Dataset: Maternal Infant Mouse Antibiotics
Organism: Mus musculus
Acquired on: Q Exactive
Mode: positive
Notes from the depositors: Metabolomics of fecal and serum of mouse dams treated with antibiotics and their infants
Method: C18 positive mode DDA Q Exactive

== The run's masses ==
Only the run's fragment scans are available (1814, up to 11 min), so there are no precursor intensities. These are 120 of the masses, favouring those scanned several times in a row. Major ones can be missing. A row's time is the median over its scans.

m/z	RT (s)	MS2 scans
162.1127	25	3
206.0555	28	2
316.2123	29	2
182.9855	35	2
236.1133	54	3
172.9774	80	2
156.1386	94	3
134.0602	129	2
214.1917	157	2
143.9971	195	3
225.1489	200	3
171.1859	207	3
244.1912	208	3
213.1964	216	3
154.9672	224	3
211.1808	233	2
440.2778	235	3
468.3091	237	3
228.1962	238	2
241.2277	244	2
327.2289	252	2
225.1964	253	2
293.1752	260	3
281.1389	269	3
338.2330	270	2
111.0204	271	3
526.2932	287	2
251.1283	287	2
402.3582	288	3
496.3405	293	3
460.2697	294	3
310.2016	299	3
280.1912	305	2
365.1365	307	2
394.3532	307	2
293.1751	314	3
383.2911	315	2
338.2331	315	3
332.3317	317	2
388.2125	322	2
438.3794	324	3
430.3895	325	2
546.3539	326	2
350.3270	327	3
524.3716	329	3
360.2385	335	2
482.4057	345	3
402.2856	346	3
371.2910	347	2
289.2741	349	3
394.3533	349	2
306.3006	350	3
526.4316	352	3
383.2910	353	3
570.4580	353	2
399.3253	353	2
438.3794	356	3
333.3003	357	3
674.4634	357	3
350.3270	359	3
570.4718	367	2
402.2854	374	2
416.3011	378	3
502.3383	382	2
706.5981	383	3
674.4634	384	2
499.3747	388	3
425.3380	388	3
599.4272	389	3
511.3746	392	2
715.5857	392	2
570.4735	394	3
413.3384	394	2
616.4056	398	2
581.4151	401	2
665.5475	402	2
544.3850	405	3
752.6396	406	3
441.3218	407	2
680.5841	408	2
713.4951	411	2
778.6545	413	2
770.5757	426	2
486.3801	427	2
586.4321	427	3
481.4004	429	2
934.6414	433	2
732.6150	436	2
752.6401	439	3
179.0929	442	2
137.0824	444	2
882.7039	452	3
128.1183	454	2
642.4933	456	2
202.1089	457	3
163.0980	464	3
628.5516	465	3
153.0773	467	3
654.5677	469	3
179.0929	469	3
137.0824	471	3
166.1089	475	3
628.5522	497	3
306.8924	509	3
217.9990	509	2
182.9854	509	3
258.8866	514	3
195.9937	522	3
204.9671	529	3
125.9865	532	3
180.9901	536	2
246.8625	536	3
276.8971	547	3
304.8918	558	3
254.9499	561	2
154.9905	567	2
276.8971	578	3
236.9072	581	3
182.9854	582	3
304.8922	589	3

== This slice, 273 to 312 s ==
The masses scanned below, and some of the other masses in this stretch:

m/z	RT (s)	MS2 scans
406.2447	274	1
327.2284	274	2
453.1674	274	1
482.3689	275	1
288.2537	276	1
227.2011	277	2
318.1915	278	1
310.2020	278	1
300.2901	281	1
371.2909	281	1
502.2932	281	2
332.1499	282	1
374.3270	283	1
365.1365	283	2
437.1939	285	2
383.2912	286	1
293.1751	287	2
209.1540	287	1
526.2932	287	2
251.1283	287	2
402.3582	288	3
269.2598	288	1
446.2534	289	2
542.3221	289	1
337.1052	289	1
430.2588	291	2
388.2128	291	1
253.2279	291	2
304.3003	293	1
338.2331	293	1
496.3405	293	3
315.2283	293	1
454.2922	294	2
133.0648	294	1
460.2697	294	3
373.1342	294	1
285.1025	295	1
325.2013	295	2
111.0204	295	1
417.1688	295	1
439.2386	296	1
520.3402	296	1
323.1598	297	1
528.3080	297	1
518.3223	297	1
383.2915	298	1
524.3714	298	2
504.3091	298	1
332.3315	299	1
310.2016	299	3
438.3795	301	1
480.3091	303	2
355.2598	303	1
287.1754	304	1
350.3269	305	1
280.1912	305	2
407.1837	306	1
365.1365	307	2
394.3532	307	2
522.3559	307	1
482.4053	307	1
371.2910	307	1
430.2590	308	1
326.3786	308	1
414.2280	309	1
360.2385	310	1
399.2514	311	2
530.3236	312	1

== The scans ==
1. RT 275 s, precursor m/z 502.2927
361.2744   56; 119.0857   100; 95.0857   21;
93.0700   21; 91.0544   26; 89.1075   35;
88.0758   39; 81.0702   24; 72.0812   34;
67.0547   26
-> Level 3: LPE 20:4 | C25H44NO7P | [M+H]+.
Peaks:
67.0547 = C5H7+
72.0812 = C4H10N+
81.0702 = C6H9+
88.0758 = C4H10NO+
91.0544 = C7H7+
93.0700 = C7H9+
95.0857 = C7H11+
119.0857 = C9H11+
361.2744 = C23H37O3+

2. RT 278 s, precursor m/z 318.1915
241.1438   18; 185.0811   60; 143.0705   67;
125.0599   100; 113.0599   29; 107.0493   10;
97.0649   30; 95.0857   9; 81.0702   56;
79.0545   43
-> C15H28NO6+; most likely C15H24O6 as [M+NH4]+. No structure assigned. Confidence 0.97.
Peaks:
79.0545 = C6H7+
81.0702 = C6H9+
95.0857 = C7H11+
97.0649 = C6H9O+
107.0493 = C7H7O+
113.0599 = C6H9O2+
125.0599 = C7H9O2+
143.0705 = C7H11O3+
185.0811 = C9H13O4+
241.1438 = C13H21O4+ (loss of C2H7NO2)

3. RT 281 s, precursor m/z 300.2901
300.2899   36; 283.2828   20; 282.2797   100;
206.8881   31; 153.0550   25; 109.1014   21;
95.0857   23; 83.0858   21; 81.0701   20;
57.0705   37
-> The ion is C18H38NO2+. Confidence 0.99.
Peaks:
57.0705 = C4H9+
81.0701 = C6H9+
83.0858 = C6H11+
95.0857 = C7H11+
109.1014 = C8H13+
282.2797 = C18H36NO+ (loss of H2O)
300.2899 = C18H38NO2+ (precursor)

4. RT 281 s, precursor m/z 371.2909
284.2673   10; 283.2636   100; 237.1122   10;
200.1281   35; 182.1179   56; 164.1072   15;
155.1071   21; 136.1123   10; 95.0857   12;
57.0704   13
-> C20H39N2O4+; most likely C20H35NO4 as [M+NH4]+. No structure assigned. Confidence 0.90. Likely class: Fatty Acyls.
Peaks:
57.0704 = C4H9+
95.0857 = C7H11+
136.1123 = C9H14N+
155.1071 = C9H15O2+
164.1072 = C10H14NO+
182.1179 = C10H16NO2+
200.1281 = C10H18NO3+
283.2636 = C18H35O2+ (loss of C2H4N2O2)

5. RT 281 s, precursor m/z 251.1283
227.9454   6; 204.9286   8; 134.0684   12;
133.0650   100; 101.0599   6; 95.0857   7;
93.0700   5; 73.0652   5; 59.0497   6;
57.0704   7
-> C14H19O4+; most likely C14H18O4 as [M+H]+. No structure assigned. Confidence 0.94.
Peaks:
57.0704 = C4H9+
59.0497 = C3H7O+
73.0652 = C4H9O+
93.0700 = C7H9+
95.0857 = C7H11+
101.0599 = C5H9O2+
133.0650 = C9H9O+

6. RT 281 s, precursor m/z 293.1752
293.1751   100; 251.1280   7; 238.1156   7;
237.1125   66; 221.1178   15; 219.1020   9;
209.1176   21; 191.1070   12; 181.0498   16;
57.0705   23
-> C17H25O4+; most likely C17H24O4 as [M+H]+. No structure assigned. Confidence 0.96.
Peaks:
57.0705 = C4H9+
181.0498 = C9H9O4+
191.1070 = C12H15O2+
209.1176 = C12H17O3+ (loss of C5H8O)
219.1020 = C13H15O3+ (loss of C4H10O)
221.1178 = C13H17O3+ (loss of C4H8O)
237.1125 = C13H17O4+ (loss of C4H8)
251.1280 = C14H19O4+ (loss of C3H6)
293.1751 = C17H25O4+ (precursor)

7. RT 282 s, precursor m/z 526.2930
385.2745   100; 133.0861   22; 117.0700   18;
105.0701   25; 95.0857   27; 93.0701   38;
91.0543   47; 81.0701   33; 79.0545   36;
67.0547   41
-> The ion is C27H45NO7P+. Confidence 1.00. Likely class: Glycerophospholipids.
Peaks:
67.0547 = C5H7+
79.0545 = C6H7+
81.0701 = C6H9+
91.0543 = C7H7+
93.0701 = C7H9+
95.0857 = C7H11+
105.0701 = C8H9+
117.0700 = C9H9+
385.2745 = C25H37O3+

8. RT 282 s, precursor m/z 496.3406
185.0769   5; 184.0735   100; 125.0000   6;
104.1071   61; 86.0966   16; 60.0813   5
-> Fragments are those of a lysophosphatidylcholine. Mass fits LPC 16:0, C24H50NO7P, as [M+H]+.
Peaks:
60.0813 = C3H10N+
86.0966 = C5H12N+
104.1071 = C5H14NO+
125.0000 = C2H6O4P+
184.0735 = C5H15NO4P+

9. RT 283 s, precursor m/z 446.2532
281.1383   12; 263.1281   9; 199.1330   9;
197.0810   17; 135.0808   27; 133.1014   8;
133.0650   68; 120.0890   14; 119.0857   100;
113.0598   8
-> C25H36NO6+; most likely C25H32O6 as [M+NH4]+. No structure assigned. Confidence 0.91.
Peaks:
113.0598 = C6H9O2+
119.0857 = C9H11+
133.0650 = C9H9O+
133.1014 = C10H13+
135.0808 = C9H11O+
197.0810 = C10H13O4+
199.1330 = C11H19O3+
263.1281 = C15H19O4+
281.1383 = C15H21O5+
Chance of each structure for C25H32O6 [M+NH4]+:
Cc1ccc(C2OC3COC(c4ccc(C(C)C)cc4)OC3C(C(O)CO)O2)cc1C, p=18%
Cc1ccc(C2OCC3OC(c4ccc(C(C)C)cc4)OC(C(O)CO)C3O2)cc1C, p=10%
Cc1ccc(C2OC(C(O)CO)C3OC(c4ccc(C)c(C)c4)OC(C)C3O2)cc1C, p=5%
not listed, p=67%

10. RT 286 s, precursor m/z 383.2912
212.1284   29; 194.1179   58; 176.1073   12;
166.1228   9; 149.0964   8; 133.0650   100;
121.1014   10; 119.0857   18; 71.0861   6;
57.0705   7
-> C21H39N2O4+; most likely C21H35NO4 as [M+NH4]+. No structure assigned. Confidence 0.90.
Peaks:
57.0705 = C4H9+
71.0861 = C5H11+
119.0857 = C9H11+
121.1014 = C9H13+
133.0650 = C9H9O+
149.0964 = C10H13O+
166.1228 = C10H16NO+
176.1073 = C11H14NO+
194.1179 = C11H16NO2+
212.1284 = C11H18NO3+

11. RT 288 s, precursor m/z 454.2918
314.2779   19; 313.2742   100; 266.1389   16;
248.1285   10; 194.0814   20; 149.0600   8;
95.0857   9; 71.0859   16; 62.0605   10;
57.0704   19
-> Level 3: LPE 16:0 | C21H44NO7P | [M+H]+.
Peaks:
57.0704 = C4H9+
62.0605 = C2H8NO+
71.0859 = C5H11+
95.0857 = C7H11+
149.0600 = C9H9O2+
194.0814 = C10H12NO3+
248.1285 = C14H18NO3+
313.2742 = C19H37O3+

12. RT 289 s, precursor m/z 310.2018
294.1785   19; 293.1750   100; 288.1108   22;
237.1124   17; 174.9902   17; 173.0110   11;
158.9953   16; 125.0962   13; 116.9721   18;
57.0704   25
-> C17H28NO4+; most likely C17H24O4 as [M+NH4]+. No structure assigned. Confidence 0.98.
Peaks:
57.0704 = C4H9+
125.0962 = C8H13O+
237.1124 = C13H17O4+ (loss of C4H11N)
293.1750 = C17H25O4+ (loss of NH3)

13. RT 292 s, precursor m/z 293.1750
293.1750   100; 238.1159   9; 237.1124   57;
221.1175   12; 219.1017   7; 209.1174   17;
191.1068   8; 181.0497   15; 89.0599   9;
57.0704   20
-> The ion is C17H25O4+. Confidence 1.00.
Peaks:
57.0704 = C4H9+
181.0497 = C9H9O4+
191.1068 = C12H15O2+
209.1174 = C12H17O3+ (loss of C5H8O)
219.1017 = C13H15O3+ (loss of C4H10O)
221.1175 = C13H17O3+ (loss of C4H8O)
237.1124 = C13H17O4+ (loss of C4H8)
293.1750 = C17H25O4+ (precursor)

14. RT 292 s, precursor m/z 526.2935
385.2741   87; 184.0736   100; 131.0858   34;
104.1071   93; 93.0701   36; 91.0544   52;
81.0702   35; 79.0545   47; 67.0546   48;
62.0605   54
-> The ion is C27H45NO7P+. Confidence 0.96. Likely class: Glycerophospholipids.
Peaks:
62.0605 = C2H8NO+
67.0546 = C5H7+
79.0545 = C6H7+
81.0702 = C6H9+
91.0544 = C7H7+
93.0701 = C7H9+
104.1071 = C5H14NO+
131.0858 = C10H11+
184.0736 = C5H15NO4P+
385.2741 = C25H37O3+

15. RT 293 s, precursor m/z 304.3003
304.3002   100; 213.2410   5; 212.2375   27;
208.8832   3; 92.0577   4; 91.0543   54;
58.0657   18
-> [M]+ of C21H38N: Benzododecinium, CCCCCCCCCCCC[N+](C)(C)Cc1ccccc1, or an isomer much like it. Confidence 0.96. Likely class: Benzene and substituted derivatives.
Peaks:
58.0657 = C3H8N+
91.0543 = C7H7+
212.2375 = C14H30N+ (loss of C7H8)
304.3002 = C21H38N+ (precursor)

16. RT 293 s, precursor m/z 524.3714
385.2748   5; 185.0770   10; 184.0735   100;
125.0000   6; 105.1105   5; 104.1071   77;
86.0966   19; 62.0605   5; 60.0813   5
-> LPC 18:0, C26H54NO7P, [M+H]+; lysophosphatidylcholine by its class-specific fragments. The spectrum gives chain length, not branching or attachment site.
Peaks:
60.0813 = C3H10N+
62.0605 = C2H8NO+
86.0966 = C5H12N+
104.1071 = C5H14NO+
125.0000 = C2H6O4P+
184.0735 = C5H15NO4P+

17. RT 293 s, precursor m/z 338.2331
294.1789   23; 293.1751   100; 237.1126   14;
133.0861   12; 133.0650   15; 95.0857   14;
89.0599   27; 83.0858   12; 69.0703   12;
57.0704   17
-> The ion is C19H32NO4+. Confidence 0.93.
Peaks:
57.0704 = C4H9+
69.0703 = C5H9+
83.0858 = C6H11+
95.0857 = C7H11+
133.0650 = C9H9O+
237.1126 = C13H17O4+
293.1751 = C17H25O4+ (loss of C2H7N)

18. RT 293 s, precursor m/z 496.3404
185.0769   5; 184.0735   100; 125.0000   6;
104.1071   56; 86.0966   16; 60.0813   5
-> LPC 16:0, C24H50NO7P, [M+H]+; lysophosphatidylcholine by its class-specific fragments.
Peaks:
60.0813 = C3H10N+
86.0966 = C5H12N+
104.1071 = C5H14NO+
125.0000 = C2H6O4P+
184.0735 = C5H15NO4P+

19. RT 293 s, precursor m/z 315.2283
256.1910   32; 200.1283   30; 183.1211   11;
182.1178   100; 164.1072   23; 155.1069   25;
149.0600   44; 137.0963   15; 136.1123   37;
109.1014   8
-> The ion is C16H31N2O4+. Confidence 1.00.
Peaks:
109.1014 = C8H13+
136.1123 = C9H14N+
137.0963 = C9H13O+
149.0600 = C9H9O2+
155.1069 = C9H15O2+
164.1072 = C10H14NO+
182.1178 = C10H16NO2+
200.1283 = C10H18NO3+
256.1910 = C14H26NO3+ (loss of C2H5NO)

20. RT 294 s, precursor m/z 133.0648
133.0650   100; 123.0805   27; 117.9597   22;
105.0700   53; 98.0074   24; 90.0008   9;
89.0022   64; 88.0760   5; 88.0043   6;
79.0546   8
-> The ion is C9H9O+. Confidence 1.00. Likely class: Benzene and substituted derivatives.
Peaks:
79.0546 = C6H7+ (loss of C3H2O)
105.0700 = C8H9+ (loss of CO)
133.0650 = C9H9O+ (precursor)

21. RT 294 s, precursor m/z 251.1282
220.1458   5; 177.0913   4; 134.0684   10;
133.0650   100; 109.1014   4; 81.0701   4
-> C14H19O4+; most likely C14H18O4 as [M+H]+. No structure assigned. Confidence 0.90.
Peaks:
81.0701 = C6H9+
109.1014 = C8H13+
133.0650 = C9H9O+
177.0913 = C11H13O2+ (loss of C3H6O2)

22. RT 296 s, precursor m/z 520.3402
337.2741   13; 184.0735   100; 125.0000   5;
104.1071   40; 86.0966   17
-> Fragments are those of a lysophosphatidylcholine. Mass fits LPC 18:2, C26H50NO7P, as [M+H]+.
Peaks:
86.0966 = C5H12N+
104.1071 = C5H14NO+
125.0000 = C2H6O4P+
184.0735 = C5H15NO4P+
337.2741 = C21H37O3+

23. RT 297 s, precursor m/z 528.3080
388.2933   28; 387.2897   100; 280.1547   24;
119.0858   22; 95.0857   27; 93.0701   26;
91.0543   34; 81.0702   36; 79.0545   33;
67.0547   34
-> LPE 22:5, C27H46NO7P, [M+H]+; lysophosphatidylethanolamine by its class-specific fragments.
Peaks:
67.0547 = C5H7+
79.0545 = C6H7+
81.0702 = C6H9+
91.0543 = C7H7+
93.0701 = C7H9+
95.0857 = C7H11+
119.0858 = C9H11+
280.1547 = C15H22NO4+
387.2897 = C25H39O3+

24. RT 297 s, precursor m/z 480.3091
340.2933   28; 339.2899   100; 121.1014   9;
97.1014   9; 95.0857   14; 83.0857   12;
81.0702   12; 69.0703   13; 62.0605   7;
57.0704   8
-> Lipid: LPE 18:1 (C23H46NO7P, [M+H]+).
Peaks:
57.0704 = C4H9+
62.0605 = C2H8NO+
69.0703 = C5H9+
81.0702 = C6H9+
83.0857 = C6H11+
95.0857 = C7H11+
97.1014 = C7H13+
121.1014 = C9H13+
339.2899 = C21H39O3+

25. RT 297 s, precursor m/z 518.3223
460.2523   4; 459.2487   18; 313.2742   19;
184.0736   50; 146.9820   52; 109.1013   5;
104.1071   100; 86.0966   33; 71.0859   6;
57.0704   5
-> This mass peaks at the same time as that of scan 8, and together they fit one molecule, C24H50NO7P, as [M+H]+ there and [M+Na]+ here. LPC 16:0, C24H50NO7P, [M+Na]+ (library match). Class: lysophosphatidylcholine.
Peaks:
57.0704 = C4H9+
71.0859 = C5H11+
86.0966 = C5H12N+
104.1071 = C5H14NO+
109.1013 = C8H13+
146.9820 = C2H5NaO4P+
313.2742 = C19H37O3+
459.2487 = C21H41NaO7P+ (loss of C3H9N)

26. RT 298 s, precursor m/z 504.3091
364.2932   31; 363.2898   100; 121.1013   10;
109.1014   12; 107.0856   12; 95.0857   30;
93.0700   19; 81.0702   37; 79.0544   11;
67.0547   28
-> Fragments are those of a lysophosphatidylethanolamine. Mass fits LPE 20:3, C25H46NO7P, as [M+H]+.
Peaks:
67.0547 = C5H7+
79.0544 = C6H7+
81.0702 = C6H9+
93.0700 = C7H9+
95.0857 = C7H11+
107.0856 = C8H11+
109.1014 = C8H13+
121.1013 = C9H13+
363.2898 = C23H39O3+

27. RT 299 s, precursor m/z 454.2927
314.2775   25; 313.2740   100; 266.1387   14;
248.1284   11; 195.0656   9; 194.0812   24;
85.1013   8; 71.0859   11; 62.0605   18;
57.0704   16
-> Lipid: LPE 16:0 (C21H44NO7P, [M+H]+). The spectrum gives chain length, not branching or attachment site.
Peaks:
57.0704 = C4H9+
62.0605 = C2H8NO+
71.0859 = C5H11+
85.1013 = C6H13+
194.0812 = C10H12NO3+
195.0656 = C10H11O4+
248.1284 = C14H18NO3+
313.2740 = C19H37O3+

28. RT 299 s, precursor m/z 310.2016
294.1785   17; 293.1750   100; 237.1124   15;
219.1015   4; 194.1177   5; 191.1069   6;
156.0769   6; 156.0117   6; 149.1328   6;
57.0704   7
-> C17H28NO4+; most likely C17H24O4 as [M+NH4]+. No structure assigned. Confidence 0.95.
Peaks:
57.0704 = C4H9+
149.1328 = C11H17+
191.1069 = C12H15O2+
194.1177 = C11H16NO2+
237.1124 = C13H17O4+ (loss of C4H11N)
293.1750 = C17H25O4+ (loss of NH3)

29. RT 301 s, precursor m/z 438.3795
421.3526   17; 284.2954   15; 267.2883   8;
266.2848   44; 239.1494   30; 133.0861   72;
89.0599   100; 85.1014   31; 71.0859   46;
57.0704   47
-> C23H52NO6+; most likely C23H48O6 as [M+NH4]+. No structure assigned. Confidence 0.95. Likely class: Organooxygen compounds.
Peaks:
57.0704 = C4H9+
71.0859 = C5H11+
85.1014 = C6H13+
239.1494 = C10H23O6+
421.3526 = C23H49O6+ (loss of NH3)

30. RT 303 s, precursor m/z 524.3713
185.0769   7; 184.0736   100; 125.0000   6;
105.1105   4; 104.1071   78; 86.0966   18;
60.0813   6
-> [M+H]+ of LPC 18:0, C26H54NO7P (rule-based lipid annotation).
Peaks:
60.0813 = C3H10N+
86.0966 = C5H12N+
104.1071 = C5H14NO+
125.0000 = C2H6O4P+
184.0736 = C5H15NO4P+

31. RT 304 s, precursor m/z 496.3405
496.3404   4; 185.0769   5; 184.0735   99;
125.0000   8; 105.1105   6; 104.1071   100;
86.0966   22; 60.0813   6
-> [M+H]+ of LPC 16:0, C24H50NO7P (rule-based lipid annotation).
Peaks:
60.0813 = C3H10N+
86.0966 = C5H12N+
104.1071 = C5H14NO+
125.0000 = C2H6O4P+
184.0735 = C5H15NO4P+
496.3404 = C24H51NO7P+ (precursor)

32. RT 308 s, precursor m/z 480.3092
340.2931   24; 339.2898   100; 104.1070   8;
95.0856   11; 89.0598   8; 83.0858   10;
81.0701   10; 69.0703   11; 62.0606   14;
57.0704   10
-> lysophosphatidylethanolamine; LPE 18:1; C23H46NO7P; [M+H]+.
Peaks:
57.0704 = C4H9+
62.0606 = C2H8NO+
69.0703 = C5H9+
81.0701 = C6H9+
83.0858 = C6H11+
89.0598 = C4H9O2+
95.0856 = C7H11+
339.2898 = C21H39O3+

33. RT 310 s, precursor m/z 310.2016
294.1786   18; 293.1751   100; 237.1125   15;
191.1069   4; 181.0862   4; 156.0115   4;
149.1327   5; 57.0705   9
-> The ion is C17H28NO4+. May be an in-source fragment. Confidence 1.00.
Peaks:
57.0705 = C4H9+
149.1327 = C11H17+
181.0862 = C10H13O3+
191.1069 = C12H15O2+
237.1125 = C13H17O4+ (loss of C4H11N)
293.1751 = C17H25O4+ (loss of NH3)

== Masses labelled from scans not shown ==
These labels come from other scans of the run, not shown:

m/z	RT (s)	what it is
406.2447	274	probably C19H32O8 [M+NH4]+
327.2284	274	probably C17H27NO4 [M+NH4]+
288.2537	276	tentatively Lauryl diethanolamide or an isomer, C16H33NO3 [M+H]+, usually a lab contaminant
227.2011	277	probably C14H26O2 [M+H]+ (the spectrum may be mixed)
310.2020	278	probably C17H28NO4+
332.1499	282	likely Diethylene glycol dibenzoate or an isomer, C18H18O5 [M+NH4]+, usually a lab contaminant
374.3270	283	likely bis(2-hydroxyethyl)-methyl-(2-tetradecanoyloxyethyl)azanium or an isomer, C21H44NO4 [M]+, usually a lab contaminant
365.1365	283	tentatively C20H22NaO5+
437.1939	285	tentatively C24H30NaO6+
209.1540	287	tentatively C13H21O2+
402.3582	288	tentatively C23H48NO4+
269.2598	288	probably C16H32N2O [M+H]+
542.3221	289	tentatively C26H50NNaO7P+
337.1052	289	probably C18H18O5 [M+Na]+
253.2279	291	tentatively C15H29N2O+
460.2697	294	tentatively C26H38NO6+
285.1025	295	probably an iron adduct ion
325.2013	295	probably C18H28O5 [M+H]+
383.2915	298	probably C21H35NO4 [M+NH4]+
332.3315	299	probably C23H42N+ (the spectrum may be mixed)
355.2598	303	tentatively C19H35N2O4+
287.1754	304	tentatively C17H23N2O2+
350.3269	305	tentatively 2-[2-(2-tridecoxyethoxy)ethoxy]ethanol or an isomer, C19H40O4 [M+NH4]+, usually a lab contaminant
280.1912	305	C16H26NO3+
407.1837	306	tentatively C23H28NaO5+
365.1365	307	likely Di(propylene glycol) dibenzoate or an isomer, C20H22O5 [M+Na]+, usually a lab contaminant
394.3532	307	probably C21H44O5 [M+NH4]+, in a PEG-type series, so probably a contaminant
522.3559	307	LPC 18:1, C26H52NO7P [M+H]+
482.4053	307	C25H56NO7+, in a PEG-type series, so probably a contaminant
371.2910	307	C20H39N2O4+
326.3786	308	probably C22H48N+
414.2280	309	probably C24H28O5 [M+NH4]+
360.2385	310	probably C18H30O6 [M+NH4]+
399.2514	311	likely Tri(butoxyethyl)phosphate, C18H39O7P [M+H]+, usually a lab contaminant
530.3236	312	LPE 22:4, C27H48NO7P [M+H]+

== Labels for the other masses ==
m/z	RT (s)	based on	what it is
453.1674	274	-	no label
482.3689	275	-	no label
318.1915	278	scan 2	probably C15H24O6 [M+NH4]+
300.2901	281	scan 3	C18H38NO2+
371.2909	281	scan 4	probably C20H35NO4 [M+NH4]+
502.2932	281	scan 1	LPE 20:4, C25H44NO7P [M+H]+
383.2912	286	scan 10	probably C21H35NO4 [M+NH4]+
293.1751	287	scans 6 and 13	probably C17H24O4 [M+H]+
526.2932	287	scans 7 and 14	C27H45NO7P+
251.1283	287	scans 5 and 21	probably C14H18O4 [M+H]+
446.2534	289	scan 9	probably C25H32O6 [M+NH4]+
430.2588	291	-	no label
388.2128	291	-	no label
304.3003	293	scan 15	Benzododecinium or an isomer, C21H38N [M]+, usually a lab contaminant
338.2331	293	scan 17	C19H32NO4+
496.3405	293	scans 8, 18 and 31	LPC 16:0, C24H50NO7P [M+H]+
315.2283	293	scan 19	C16H31N2O4+
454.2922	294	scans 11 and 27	LPE 16:0, C21H44NO7P [M+H]+
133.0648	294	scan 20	C9H9O+
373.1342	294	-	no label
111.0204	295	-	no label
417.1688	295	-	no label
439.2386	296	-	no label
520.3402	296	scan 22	LPC 18:2, C26H50NO7P [M+H]+
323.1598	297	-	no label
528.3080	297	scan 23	LPE 22:5, C27H46NO7P [M+H]+
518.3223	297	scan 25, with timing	probably [M+Na]+ of the molecule that gives 496.3405 (LPC 16:0)
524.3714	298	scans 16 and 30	LPC 18:0, C26H54NO7P [M+H]+
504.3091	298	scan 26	LPE 20:3, C25H46NO7P [M+H]+
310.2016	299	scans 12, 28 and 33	probably C17H24O4 [M+NH4]+
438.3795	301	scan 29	probably C23H48O6 [M+NH4]+, in a PEG-type series, so probably a contaminant
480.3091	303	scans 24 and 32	LPE 18:1, C23H46NO7P [M+H]+
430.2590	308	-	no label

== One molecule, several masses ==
- At 293 s, 2 masses probably come from one molecule, LPC 16:0 (C24H50NO7P): 496.3405 [M+H]+ and 518.3223 [M+Na]+.